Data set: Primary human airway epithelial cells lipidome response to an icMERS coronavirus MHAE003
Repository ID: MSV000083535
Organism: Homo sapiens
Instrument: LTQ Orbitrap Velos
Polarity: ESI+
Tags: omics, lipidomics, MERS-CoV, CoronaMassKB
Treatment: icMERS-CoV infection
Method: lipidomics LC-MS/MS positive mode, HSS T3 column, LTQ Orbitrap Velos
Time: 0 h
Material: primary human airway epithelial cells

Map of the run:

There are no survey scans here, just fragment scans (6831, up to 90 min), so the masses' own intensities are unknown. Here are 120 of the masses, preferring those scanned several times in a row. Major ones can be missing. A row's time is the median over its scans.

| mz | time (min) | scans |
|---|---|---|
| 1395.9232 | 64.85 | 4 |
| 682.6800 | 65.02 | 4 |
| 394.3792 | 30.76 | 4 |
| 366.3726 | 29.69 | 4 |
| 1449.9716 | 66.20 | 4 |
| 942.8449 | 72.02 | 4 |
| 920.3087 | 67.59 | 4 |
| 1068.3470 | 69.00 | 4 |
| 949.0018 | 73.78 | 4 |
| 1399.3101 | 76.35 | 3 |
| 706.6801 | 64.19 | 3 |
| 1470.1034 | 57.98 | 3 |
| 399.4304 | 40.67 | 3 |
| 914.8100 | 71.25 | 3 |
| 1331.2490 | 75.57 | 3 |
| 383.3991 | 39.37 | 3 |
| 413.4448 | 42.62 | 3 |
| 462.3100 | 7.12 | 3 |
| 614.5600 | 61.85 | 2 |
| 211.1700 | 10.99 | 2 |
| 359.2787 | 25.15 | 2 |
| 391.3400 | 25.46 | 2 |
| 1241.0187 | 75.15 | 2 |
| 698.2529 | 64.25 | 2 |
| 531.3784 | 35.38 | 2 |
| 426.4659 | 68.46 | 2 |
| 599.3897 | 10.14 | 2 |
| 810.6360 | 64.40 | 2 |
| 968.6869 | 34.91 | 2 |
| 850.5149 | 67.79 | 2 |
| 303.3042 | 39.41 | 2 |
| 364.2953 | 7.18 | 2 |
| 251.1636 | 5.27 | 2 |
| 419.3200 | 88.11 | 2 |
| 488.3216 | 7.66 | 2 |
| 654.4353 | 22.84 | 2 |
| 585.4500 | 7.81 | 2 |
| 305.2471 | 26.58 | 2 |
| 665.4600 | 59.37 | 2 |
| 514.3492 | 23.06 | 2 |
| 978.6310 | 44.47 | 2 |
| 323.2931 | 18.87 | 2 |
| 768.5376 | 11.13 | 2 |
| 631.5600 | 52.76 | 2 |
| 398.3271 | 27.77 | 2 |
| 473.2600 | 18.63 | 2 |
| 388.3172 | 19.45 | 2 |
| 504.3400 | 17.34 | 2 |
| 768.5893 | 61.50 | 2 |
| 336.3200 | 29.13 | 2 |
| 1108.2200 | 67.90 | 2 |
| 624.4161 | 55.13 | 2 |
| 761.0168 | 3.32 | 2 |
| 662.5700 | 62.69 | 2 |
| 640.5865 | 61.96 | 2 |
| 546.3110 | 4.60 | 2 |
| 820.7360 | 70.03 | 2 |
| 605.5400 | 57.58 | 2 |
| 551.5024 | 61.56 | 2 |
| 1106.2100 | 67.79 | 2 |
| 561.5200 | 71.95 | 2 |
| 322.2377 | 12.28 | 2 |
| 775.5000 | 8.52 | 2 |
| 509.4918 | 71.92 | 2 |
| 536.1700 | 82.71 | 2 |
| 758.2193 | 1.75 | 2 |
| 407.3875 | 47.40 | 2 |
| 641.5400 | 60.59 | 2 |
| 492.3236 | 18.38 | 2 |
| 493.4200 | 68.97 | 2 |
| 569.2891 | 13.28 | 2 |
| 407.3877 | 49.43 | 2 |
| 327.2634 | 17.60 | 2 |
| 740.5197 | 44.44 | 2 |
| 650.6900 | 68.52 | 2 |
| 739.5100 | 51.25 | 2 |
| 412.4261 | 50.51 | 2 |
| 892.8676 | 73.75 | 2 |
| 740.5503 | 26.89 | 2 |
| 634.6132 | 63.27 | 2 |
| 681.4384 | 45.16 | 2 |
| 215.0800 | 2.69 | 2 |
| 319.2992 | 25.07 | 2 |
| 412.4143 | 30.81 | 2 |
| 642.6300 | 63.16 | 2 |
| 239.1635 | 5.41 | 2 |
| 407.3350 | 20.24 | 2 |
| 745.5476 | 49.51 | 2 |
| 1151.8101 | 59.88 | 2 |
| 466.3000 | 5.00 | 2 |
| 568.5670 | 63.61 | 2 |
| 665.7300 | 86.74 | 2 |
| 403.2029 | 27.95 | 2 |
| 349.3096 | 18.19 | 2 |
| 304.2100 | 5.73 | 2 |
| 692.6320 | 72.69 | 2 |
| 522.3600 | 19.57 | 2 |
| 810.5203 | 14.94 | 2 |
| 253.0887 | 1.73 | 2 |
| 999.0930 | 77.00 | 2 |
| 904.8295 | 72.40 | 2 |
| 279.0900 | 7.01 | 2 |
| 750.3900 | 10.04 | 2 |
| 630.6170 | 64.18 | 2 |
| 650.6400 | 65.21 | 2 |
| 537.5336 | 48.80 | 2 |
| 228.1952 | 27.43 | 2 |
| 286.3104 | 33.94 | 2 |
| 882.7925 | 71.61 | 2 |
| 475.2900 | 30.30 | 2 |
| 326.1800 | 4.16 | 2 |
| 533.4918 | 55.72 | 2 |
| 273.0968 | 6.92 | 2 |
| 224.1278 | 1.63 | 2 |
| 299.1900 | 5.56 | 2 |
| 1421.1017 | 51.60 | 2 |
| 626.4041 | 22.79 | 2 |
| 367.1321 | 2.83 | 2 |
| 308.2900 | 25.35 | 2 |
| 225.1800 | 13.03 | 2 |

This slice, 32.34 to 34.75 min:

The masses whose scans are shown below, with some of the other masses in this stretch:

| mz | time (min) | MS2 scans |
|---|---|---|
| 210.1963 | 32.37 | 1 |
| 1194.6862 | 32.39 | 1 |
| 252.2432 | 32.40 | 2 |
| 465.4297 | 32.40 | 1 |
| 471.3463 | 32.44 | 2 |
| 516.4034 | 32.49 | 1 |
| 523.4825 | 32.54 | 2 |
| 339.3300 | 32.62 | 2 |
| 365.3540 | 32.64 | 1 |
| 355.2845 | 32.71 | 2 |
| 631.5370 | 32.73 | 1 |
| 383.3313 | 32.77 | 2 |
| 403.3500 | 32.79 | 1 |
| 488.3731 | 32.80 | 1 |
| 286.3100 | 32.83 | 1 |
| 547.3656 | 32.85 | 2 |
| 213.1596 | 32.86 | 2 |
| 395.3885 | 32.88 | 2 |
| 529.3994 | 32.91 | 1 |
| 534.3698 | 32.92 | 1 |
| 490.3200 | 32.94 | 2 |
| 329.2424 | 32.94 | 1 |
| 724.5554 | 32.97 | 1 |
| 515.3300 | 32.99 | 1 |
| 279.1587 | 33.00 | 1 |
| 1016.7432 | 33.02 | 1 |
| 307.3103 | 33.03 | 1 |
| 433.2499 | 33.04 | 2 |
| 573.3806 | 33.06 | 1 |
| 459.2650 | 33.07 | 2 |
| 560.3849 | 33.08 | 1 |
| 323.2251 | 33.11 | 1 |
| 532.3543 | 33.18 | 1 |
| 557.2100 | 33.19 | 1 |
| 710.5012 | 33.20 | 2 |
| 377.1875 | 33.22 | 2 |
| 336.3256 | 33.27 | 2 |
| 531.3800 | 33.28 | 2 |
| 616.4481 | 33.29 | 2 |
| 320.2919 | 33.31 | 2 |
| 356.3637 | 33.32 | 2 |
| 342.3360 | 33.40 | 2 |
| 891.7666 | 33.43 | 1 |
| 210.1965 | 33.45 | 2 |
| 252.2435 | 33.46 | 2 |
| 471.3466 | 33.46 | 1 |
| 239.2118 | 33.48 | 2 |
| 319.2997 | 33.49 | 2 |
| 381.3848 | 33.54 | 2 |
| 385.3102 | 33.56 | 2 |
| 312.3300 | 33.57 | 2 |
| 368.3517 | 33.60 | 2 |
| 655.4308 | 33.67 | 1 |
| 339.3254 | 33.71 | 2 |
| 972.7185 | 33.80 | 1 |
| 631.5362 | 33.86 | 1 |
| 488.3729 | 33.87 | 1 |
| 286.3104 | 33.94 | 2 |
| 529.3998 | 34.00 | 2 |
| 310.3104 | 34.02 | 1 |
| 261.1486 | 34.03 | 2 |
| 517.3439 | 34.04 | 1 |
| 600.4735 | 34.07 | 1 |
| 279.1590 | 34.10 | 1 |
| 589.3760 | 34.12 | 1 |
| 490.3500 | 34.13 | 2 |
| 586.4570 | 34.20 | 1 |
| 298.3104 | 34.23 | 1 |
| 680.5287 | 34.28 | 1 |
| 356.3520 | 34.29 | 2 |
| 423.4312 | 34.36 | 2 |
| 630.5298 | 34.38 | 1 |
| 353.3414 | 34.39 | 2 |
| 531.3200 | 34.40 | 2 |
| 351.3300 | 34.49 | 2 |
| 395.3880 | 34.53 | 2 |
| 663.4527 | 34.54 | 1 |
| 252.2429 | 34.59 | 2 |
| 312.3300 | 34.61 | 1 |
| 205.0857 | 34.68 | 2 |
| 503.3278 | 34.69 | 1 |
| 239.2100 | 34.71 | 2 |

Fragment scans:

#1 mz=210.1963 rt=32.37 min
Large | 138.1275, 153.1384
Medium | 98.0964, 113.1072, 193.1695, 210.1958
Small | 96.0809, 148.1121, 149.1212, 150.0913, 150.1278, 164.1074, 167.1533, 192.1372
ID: Likely formula C12H23N3 ([M+H]+, ion C12H24N3+).
Assigned peaks: 96.0809 = C6H10N+; 98.0964 = C6H12N+; 113.1072 = C6H13N2+ (loss of C6H11N); 138.1275 = C9H16N+ (loss of C3H8N2); 153.1384 = C9H17N2+ (loss of C3H7N); 193.1695 = C12H21N2+ (loss of NH3); 210.1958 = C12H24N3+ (precursor)

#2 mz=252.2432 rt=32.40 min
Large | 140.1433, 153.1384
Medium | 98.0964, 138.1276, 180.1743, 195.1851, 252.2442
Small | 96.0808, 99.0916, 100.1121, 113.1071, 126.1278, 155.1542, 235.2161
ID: Likely formula C15H29N3 ([M+H]+, ion C15H30N3+).
Assigned peaks: 98.0964 = C6H12N+; 138.1276 = C9H16N+; 140.1433 = C9H18N+; 153.1384 = C9H17N2+ (loss of C6H13N); 180.1743 = C12H22N+ (loss of C3H8N2); 195.1851 = C12H23N2+ (loss of C3H7N); 252.2442 = C15H30N3+ (precursor)

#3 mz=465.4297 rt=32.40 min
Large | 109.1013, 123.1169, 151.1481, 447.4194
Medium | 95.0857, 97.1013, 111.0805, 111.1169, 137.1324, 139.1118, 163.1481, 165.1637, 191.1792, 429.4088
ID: The ion is C30H57O3+.
Assigned peaks: 95.0857 = C7H11+; 97.1013 = C7H13+; 109.1013 = C8H13+; 111.0805 = C7H11O+; 111.1169 = C8H15+; 123.1169 = C9H15+; 137.1324 = C10H17+; 139.1118 = C9H15O+; 151.1481 = C11H19+; 163.1481 = C12H19+; 165.1637 = C12H21+; 191.1792 = C14H23+; 429.4088 = C30H53O+ (loss of 2 H2O); 447.4194 = C30H55O2+ (loss of H2O)

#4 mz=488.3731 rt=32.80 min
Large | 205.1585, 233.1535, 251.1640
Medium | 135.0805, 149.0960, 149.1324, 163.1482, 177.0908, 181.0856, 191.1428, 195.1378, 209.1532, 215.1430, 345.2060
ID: The ion is C30H50NO4+.
Assigned peaks: 135.0805 = C9H11O+; 149.0960 = C10H13O+; 149.1324 = C11H17+; 163.1482 = C12H19+; 177.0908 = C11H13O2+; 181.0856 = C10H13O3+; 191.1428 = C13H19O+; 195.1378 = C12H19O2+; 205.1585 = C14H21O+; 209.1532 = C13H21O2+; 215.1430 = C15H19O+; 233.1535 = C15H21O2+; 251.1640 = C15H23O3+; 345.2060 = C21H29O4+

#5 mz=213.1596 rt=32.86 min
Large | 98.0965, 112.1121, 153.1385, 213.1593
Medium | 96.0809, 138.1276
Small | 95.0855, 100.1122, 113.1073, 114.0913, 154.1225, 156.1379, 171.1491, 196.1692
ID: Likely formula C11H20N2O2 ([M+H]+, ion C11H21N2O2+).
Assigned peaks: 96.0809 = C6H10N+; 98.0965 = C6H12N+; 112.1121 = C7H14N+; 114.0913 = C6H12NO+ (loss of C5H9NO); 138.1276 = C9H16N+ (loss of C2H5NO2); 153.1385 = C9H17N2+ (loss of C2H4O2); 213.1593 = C11H21N2O2+ (precursor)

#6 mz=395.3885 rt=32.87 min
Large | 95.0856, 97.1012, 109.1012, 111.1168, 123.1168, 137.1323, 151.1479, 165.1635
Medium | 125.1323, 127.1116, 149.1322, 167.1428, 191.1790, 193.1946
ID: Likely formula C26H50O2 ([M+H]+, ion C26H51O2+).
Assigned peaks: 95.0856 = C7H11+; 97.1012 = C7H13+; 109.1012 = C8H13+; 111.1168 = C8H15+; 123.1168 = C9H15+; 125.1323 = C9H17+; 127.1116 = C8H15O+; 137.1323 = C10H17+; 149.1322 = C11H17+; 151.1479 = C11H19+; 165.1635 = C12H21+; 167.1428 = C11H19O+; 191.1790 = C14H23+; 193.1946 = C14H25+

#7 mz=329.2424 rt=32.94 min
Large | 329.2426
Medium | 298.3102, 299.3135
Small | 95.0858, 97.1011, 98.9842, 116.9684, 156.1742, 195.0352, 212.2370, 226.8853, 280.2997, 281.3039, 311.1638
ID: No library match. No formula scored well. Fragments with one fitting formula: 156.1742 C10H22N+, 97.1011 C7H13+.

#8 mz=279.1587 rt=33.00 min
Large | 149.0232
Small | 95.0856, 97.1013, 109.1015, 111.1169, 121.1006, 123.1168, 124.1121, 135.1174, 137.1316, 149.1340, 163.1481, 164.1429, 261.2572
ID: Likely formula C16H22O4 ([M+H]+, ion C16H23O4+). Likely class: Benzene and substituted derivatives.
Structure candidates for C16H22O4 [M+H]+, most likely first: Dibutyl phthalate, CCCCOC(=O)c1ccccc1C(=O)OCCCC 0.15; Diisobutyl phthalate, CC(C)COC(=O)c1ccccc1C(=O)OCC(C)C 0.09; MEHP, CCCCC(CC)COC(=O)c1ccccc1C(=O)O 0.05; other 0.71
Assigned peaks: 95.0856 = C7H11+; 149.0232 = C8H5O3+

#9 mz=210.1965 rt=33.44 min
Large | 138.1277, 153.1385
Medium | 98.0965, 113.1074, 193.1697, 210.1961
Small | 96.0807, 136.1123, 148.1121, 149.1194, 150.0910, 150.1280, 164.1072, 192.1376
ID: Likely formula C12H23N3 ([M+H]+, ion C12H24N3+).
Assigned peaks: 98.0965 = C6H12N+; 113.1074 = C6H13N2+ (loss of C6H11N); 138.1277 = C9H16N+ (loss of C3H8N2); 153.1385 = C9H17N2+ (loss of C3H7N); 193.1697 = C12H21N2+ (loss of NH3); 210.1961 = C12H24N3+ (precursor)

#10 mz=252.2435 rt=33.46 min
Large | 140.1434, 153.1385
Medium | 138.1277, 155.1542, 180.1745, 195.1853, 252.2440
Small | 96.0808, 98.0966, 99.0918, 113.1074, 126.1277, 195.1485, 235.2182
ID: Likely formula C15H29N3 ([M+H]+, ion C15H30N3+).
Assigned peaks: 98.0966 = C6H12N+; 138.1277 = C9H16N+; 140.1434 = C9H18N+; 153.1385 = C9H17N2+ (loss of C6H13N); 155.1542 = C9H19N2+ (loss of C6H11N); 180.1745 = C12H22N+ (loss of C3H8N2); 195.1853 = C12H23N2+ (loss of C3H7N); 252.2440 = C15H30N3+ (precursor)

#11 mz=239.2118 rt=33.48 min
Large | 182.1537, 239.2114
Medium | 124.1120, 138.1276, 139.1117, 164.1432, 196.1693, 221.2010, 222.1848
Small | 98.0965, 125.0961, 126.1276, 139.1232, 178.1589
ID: Likely formula C14H26N2O ([M+H]+, ion C14H27N2O+).
Assigned peaks: 98.0965 = C6H12N+; 124.1120 = C8H14N+; 125.0961 = C8H13O+; 126.1276 = C8H16N+; 138.1276 = C9H16N+; 139.1117 = C9H15O+; 139.1232 = C8H15N2+; 164.1432 = C11H18N+ (loss of C3H9NO); 178.1589 = C12H20N+ (loss of C2H7NO); 182.1537 = C11H20NO+ (loss of C3H7N); 196.1693 = C12H22NO+ (loss of C2H5N); 221.2010 = C14H25N2+ (loss of H2O); 222.1848 = C14H24NO+ (loss of NH3); 239.2114 = C14H27N2O+ (precursor)

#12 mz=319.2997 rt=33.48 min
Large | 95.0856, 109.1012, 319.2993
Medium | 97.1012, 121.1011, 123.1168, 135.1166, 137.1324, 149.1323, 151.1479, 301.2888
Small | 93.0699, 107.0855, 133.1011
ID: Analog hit: FA 18:2 | [M+H-H2O]+ | delta +56.0626 | +C4H8. Ion formula C22H39O+. Likely change: C4H8 more (longer chain).
Assigned peaks: 93.0699 = C7H9+; 95.0856 = C7H11+; 97.1012 = C7H13+; 107.0855 = C8H11+; 109.1012 = C8H13+; 121.1011 = C9H13+; 123.1168 = C9H15+; 133.1011 = C10H13+; 135.1166 = C10H15+; 137.1324 = C10H17+; 149.1323 = C11H17+; 151.1479 = C11H19+; 301.2888 = C22H37+ (loss of H2O); 319.2993 = C22H39O+ (precursor)

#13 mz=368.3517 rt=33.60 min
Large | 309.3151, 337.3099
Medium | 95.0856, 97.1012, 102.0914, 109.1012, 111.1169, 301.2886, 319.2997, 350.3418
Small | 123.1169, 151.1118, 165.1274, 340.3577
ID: Likely formula C23H45NO2 ([M+H]+, ion C23H46NO2+).
Assigned peaks: 95.0856 = C7H11+; 97.1012 = C7H13+; 102.0914 = C5H12NO+; 109.1012 = C8H13+; 111.1169 = C8H15+; 123.1169 = C9H15+; 301.2886 = C22H37+; 309.3151 = C21H41O+ (loss of C2H5NO); 319.2997 = C22H39O+; 337.3099 = C22H41O2+ (loss of CH5N); 350.3418 = C23H44NO+ (loss of H2O)

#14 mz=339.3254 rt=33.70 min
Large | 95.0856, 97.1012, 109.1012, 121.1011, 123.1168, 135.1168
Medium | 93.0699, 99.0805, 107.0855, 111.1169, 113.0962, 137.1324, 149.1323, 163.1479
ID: The ion is C22H43O2+.
Assigned peaks: 93.0699 = C7H9+; 95.0856 = C7H11+; 97.1012 = C7H13+; 99.0805 = C6H11O+; 107.0855 = C8H11+; 109.1012 = C8H13+; 111.1169 = C8H15+; 113.0962 = C7H13O+; 121.1011 = C9H13+; 123.1168 = C9H15+; 135.1168 = C10H15+; 137.1324 = C10H17+; 149.1323 = C11H17+; 163.1479 = C12H19+

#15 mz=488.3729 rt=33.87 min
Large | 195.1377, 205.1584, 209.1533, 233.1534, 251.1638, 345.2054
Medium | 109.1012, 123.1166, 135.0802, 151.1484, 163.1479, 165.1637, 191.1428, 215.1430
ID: The ion is C30H50NO4+.
Assigned peaks: 109.1012 = C8H13+; 123.1166 = C9H15+; 135.0802 = C9H11O+; 151.1484 = C11H19+; 163.1479 = C12H19+; 165.1637 = C12H21+; 191.1428 = C13H19O+; 195.1377 = C12H19O2+; 205.1584 = C14H21O+; 209.1533 = C13H21O2+; 215.1430 = C15H19O+; 233.1534 = C15H21O2+; 251.1638 = C15H23O3+; 345.2054 = C21H29O4+

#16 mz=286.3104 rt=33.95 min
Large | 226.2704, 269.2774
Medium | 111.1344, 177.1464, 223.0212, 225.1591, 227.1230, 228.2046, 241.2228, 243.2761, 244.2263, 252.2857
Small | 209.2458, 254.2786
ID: Best ion formula, uncertain: C18H40NO+. This scan alone may not settle the call. Some main peaks are unassigned, so the spectrum may be mixed.

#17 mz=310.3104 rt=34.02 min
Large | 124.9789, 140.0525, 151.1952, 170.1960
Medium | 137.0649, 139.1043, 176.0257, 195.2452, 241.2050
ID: Best ion formula, uncertain: C20H40NO+. This scan alone may not settle the call. Some main peaks are unassigned, so the spectrum may be mixed.

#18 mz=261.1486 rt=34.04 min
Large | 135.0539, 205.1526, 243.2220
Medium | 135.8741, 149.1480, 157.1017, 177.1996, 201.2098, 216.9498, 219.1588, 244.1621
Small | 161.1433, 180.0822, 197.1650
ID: The ion is C16H21O3+. This scan alone may not settle the call. Some main peaks are unassigned, so the spectrum may be mixed.

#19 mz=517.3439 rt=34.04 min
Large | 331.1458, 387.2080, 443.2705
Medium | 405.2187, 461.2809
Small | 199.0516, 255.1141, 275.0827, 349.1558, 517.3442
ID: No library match. Ranked ion formulas (unconfirmed): C31H50O4P+, score 0.12. Neutral losses: C4H8 to 461.2809.

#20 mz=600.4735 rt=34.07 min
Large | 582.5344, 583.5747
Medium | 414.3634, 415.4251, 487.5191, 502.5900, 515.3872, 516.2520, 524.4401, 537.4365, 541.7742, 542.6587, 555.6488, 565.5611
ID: Best ion formula, uncertain: C34H67NO5P+. This scan alone may not settle the call. Some main peaks are unassigned, so the spectrum may be mixed.

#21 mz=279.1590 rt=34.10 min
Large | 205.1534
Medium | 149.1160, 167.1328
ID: Best ion formula, uncertain: C16H23O4+. Another ion of the same compound would help confirm this. Some main peaks are unassigned, so the spectrum may be mixed.

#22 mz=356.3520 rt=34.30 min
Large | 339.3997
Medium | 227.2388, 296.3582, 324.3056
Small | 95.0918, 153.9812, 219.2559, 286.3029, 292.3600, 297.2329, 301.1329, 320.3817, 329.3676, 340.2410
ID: Best ion formula, uncertain: C22H46NO2+. Some main peaks are unassigned, so the spectrum may be mixed.

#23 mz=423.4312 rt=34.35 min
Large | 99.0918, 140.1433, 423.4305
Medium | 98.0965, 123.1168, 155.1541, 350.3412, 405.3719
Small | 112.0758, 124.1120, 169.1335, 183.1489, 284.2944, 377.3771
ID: Tentatively N-(2,2,6,6-tetramethylpiperidin-4-yl)octadecanamide, CCCCCCCCCCCCCCCCCC(=O)NC1CC(C)(C)NC(C)(C)C1 or a related isomer (C27H54N2O, [M+H]+).
Assigned peaks: 98.0965 = C6H12N+; 99.0918 = C5H11N2+; 112.0758 = C6H10NO+; 123.1168 = C9H15+; 140.1433 = C9H18N+; 155.1541 = C9H19N2+; 169.1335 = C9H17N2O+; 350.3412 = C23H44NO+ (loss of C4H11N); 423.4305 = C27H55N2O+ (precursor)

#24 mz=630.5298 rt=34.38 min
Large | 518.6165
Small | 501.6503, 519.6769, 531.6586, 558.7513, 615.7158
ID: Reads as inorganic or metal-containing ion.

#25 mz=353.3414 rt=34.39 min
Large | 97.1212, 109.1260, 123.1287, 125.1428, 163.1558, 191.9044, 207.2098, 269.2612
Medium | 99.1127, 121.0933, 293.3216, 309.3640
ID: The ion is C23H45O2+. This scan alone may not settle the call. Some main peaks are unassigned, so the spectrum may be mixed.

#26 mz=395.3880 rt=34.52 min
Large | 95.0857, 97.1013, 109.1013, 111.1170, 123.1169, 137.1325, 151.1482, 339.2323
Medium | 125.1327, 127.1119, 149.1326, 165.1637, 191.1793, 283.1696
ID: Likely formula C26H50O2 ([M+H]+, ion C26H51O2+).
Assigned peaks: 95.0857 = C7H11+; 97.1013 = C7H13+; 109.1013 = C8H13+; 111.1170 = C8H15+; 123.1169 = C9H15+; 125.1327 = C9H17+; 127.1119 = C8H15O+; 137.1325 = C10H17+; 149.1326 = C11H17+; 151.1482 = C11H19+; 165.1637 = C12H21+; 191.1793 = C14H23+

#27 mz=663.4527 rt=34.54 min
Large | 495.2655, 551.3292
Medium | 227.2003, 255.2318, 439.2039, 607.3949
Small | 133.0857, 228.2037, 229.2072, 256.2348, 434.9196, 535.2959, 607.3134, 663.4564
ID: Likely Tris(2,4-di-tert-butylphenyl)phosphate, CC(C)(C)c1ccc(OP(=O)(Oc2ccc(C(C)(C)C)cc2C(C)(C)C)Oc2ccc(C(C)(C)C)cc2C(C)(C)C)c(C(C)(C)C)c1 (C42H63O4P, [M+H]+).
Structure candidates for C42H63O4P [M+H]+, most likely first: Tris(2,4-di-tert-butylphenyl)phosphate, CC(C)(C)c1ccc(OP(=O)(Oc2ccc(C(C)(C)C)cc2C(C)(C)C)Oc2ccc(C(C)(C)C)cc2C(C)(C)C)c(C(C)(C)C)c1 0.79; tris(3,5-ditert-butylphenyl) phosphate, CC(C)(C)c1cc(OP(=O)(Oc2cc(C(C)(C)C)cc(C(C)(C)C)c2)Oc2cc(C(C)(C)C)cc(C(C)(C)C)c2)cc(C(C)(C)C)c1 0.04; other 0.17
Assigned peaks: 439.2039 = C26H32O4P+; 495.2655 = C30H40O4P+; 551.3292 = C34H48O4P+; 663.4564 = C42H64O4P+ (precursor)

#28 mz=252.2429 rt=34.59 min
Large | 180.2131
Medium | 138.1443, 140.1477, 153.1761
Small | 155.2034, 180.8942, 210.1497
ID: The ion is C15H30N3+. This scan alone may not settle the call. Some main peaks are unassigned, so the spectrum may be mixed.

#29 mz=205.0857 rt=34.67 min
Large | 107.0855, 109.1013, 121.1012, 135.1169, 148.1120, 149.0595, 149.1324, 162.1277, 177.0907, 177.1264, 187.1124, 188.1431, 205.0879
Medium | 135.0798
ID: Best ion formula, uncertain: C12H13O3+. This spectrum alone may not be enough to confirm it.

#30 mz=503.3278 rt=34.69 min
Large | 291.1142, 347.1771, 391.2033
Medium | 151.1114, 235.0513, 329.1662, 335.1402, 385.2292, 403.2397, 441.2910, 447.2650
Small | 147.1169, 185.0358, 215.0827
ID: Likely formula C30H47O4P ([M+H]+, ion C30H48O4P+).
Structure candidates for C30H47O4P [M+H]+, most likely first: bis(2,4-ditert-butylphenyl) 2-hydroxyethyl phosphite, CC(C)(C)c1ccc(OP(OCCO)Oc2ccc(C(C)(C)C)cc2C(C)(C)C)c(C(C)(C)C)c1 0.42; other 0.58
Assigned peaks: 151.1114 = C10H15O+; 235.0513 = C12H12O3P+; 291.1142 = C16H20O3P+; 335.1402 = C18H24O4P+; 347.1771 = C20H28O3P+; 391.2033 = C22H32O4P+; 403.2397 = C24H36O3P+; 447.2650 = C26H40O4P+ (loss of C4H8)

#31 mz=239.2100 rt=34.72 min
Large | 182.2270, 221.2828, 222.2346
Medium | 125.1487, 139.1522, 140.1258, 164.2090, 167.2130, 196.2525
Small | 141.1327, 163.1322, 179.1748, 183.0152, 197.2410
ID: The ion is C14H27N2O+. This scan alone may not settle the call. Some main peaks are unassigned, so the spectrum may be mixed.

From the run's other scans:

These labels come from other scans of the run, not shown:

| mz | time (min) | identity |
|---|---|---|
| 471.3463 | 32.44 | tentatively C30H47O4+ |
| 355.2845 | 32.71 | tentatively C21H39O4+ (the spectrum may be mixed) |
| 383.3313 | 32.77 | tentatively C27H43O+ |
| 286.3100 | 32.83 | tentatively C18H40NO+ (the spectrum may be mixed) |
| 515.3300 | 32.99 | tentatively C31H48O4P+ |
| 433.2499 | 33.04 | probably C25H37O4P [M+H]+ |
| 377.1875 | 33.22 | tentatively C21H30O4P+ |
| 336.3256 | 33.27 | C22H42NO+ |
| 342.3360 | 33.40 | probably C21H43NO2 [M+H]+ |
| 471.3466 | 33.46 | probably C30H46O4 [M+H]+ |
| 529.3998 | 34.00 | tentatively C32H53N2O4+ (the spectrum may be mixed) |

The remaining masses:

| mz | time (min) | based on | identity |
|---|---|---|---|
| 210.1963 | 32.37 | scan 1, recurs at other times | probably C12H23N3 [M+H]+ (perhaps background, or a peak's tail) |
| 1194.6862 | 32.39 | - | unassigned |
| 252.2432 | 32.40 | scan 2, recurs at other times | probably C15H29N3 [M+H]+ (perhaps background, or a peak's tail) |
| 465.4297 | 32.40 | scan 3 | C30H57O3+ |
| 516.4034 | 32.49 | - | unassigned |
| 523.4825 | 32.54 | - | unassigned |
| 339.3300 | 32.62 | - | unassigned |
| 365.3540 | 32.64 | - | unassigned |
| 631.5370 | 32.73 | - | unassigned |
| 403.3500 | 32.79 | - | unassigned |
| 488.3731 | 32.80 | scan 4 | C30H50NO4+ |
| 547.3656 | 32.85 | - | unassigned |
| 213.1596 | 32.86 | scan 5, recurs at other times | probably C11H20N2O2 [M+H]+ (perhaps background, or a peak's tail) |
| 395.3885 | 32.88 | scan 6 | probably C26H50O2 [M+H]+ |
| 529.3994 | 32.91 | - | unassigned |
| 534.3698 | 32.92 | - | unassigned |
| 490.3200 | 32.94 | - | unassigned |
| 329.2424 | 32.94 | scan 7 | unassigned |
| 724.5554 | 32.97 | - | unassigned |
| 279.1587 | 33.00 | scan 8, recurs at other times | probably C16H22O4 [M+H]+ (perhaps background, or a peak's tail) |
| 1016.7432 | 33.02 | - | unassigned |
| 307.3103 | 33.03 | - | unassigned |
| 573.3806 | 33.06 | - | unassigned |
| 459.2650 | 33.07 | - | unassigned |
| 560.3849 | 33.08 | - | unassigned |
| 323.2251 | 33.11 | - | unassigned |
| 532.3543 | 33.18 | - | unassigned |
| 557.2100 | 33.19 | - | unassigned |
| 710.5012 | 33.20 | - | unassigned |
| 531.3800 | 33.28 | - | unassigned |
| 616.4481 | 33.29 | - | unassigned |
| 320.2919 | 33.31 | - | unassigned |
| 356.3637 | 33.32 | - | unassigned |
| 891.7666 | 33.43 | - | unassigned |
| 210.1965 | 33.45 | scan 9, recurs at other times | probably C12H23N3 [M+H]+ (perhaps background, or a peak's tail) |
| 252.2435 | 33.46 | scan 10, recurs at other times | probably C15H29N3 [M+H]+ (perhaps background, or a peak's tail) |
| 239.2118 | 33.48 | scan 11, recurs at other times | probably C14H26N2O [M+H]+ (perhaps background, or a peak's tail) |
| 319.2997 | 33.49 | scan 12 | C22H39O+ |
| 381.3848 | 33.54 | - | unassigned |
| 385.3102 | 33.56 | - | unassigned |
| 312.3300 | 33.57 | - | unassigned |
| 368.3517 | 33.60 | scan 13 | probably C23H45NO2 [M+H]+ |
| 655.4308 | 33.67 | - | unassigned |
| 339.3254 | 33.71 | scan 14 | C22H43O2+ |
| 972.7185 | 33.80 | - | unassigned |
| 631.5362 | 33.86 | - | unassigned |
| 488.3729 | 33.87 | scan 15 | C30H50NO4+ |
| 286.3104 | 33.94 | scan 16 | tentatively C18H40NO+ (the spectrum may be mixed) |
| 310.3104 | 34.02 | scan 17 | tentatively C20H40NO+ (the spectrum may be mixed) |
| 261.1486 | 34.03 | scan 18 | probably C16H21O3+ (the spectrum may be mixed) |
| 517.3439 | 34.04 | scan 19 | unassigned |
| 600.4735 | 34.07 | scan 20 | tentatively C34H67NO5P+ (the spectrum may be mixed) |
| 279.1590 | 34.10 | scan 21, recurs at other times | tentatively C16H23O4+ (the spectrum may be mixed) (perhaps background, or a peak's tail) |
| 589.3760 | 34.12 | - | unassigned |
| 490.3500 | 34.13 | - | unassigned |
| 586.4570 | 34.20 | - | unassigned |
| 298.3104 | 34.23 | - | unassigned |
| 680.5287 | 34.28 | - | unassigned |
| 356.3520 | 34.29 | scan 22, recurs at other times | tentatively C22H46NO2+ (the spectrum may be mixed) (perhaps background, or a peak's tail) |
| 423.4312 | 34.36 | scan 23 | tentatively N-(2,2,6,6-tetramethylpiperidin-4-yl)octadecanamide or an isomer, C27H54N2O [M+H]+, usually a lab contaminant |
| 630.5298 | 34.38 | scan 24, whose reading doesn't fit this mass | unassigned |
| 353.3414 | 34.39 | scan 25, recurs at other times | probably C23H45O2+ (the spectrum may be mixed) (perhaps background, or a peak's tail) |
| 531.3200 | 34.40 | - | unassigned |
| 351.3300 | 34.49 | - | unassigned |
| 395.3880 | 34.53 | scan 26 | probably C26H50O2 [M+H]+ |
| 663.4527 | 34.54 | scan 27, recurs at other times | likely Tris(2,4-di-tert-butylphenyl)phosphate, C42H63O4P [M+H]+, usually a lab contaminant (perhaps background, or a peak's tail) |
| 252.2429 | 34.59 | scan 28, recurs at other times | probably C15H30N3+ (the spectrum may be mixed) (perhaps background, or a peak's tail) |
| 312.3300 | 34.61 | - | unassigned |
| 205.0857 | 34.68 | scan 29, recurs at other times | tentatively C12H13O3+ (perhaps background, or a peak's tail) |
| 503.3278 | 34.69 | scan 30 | probably C30H47O4P [M+H]+ |
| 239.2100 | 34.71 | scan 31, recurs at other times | probably C14H27N2O+ (the spectrum may be mixed) (perhaps background, or a peak's tail) |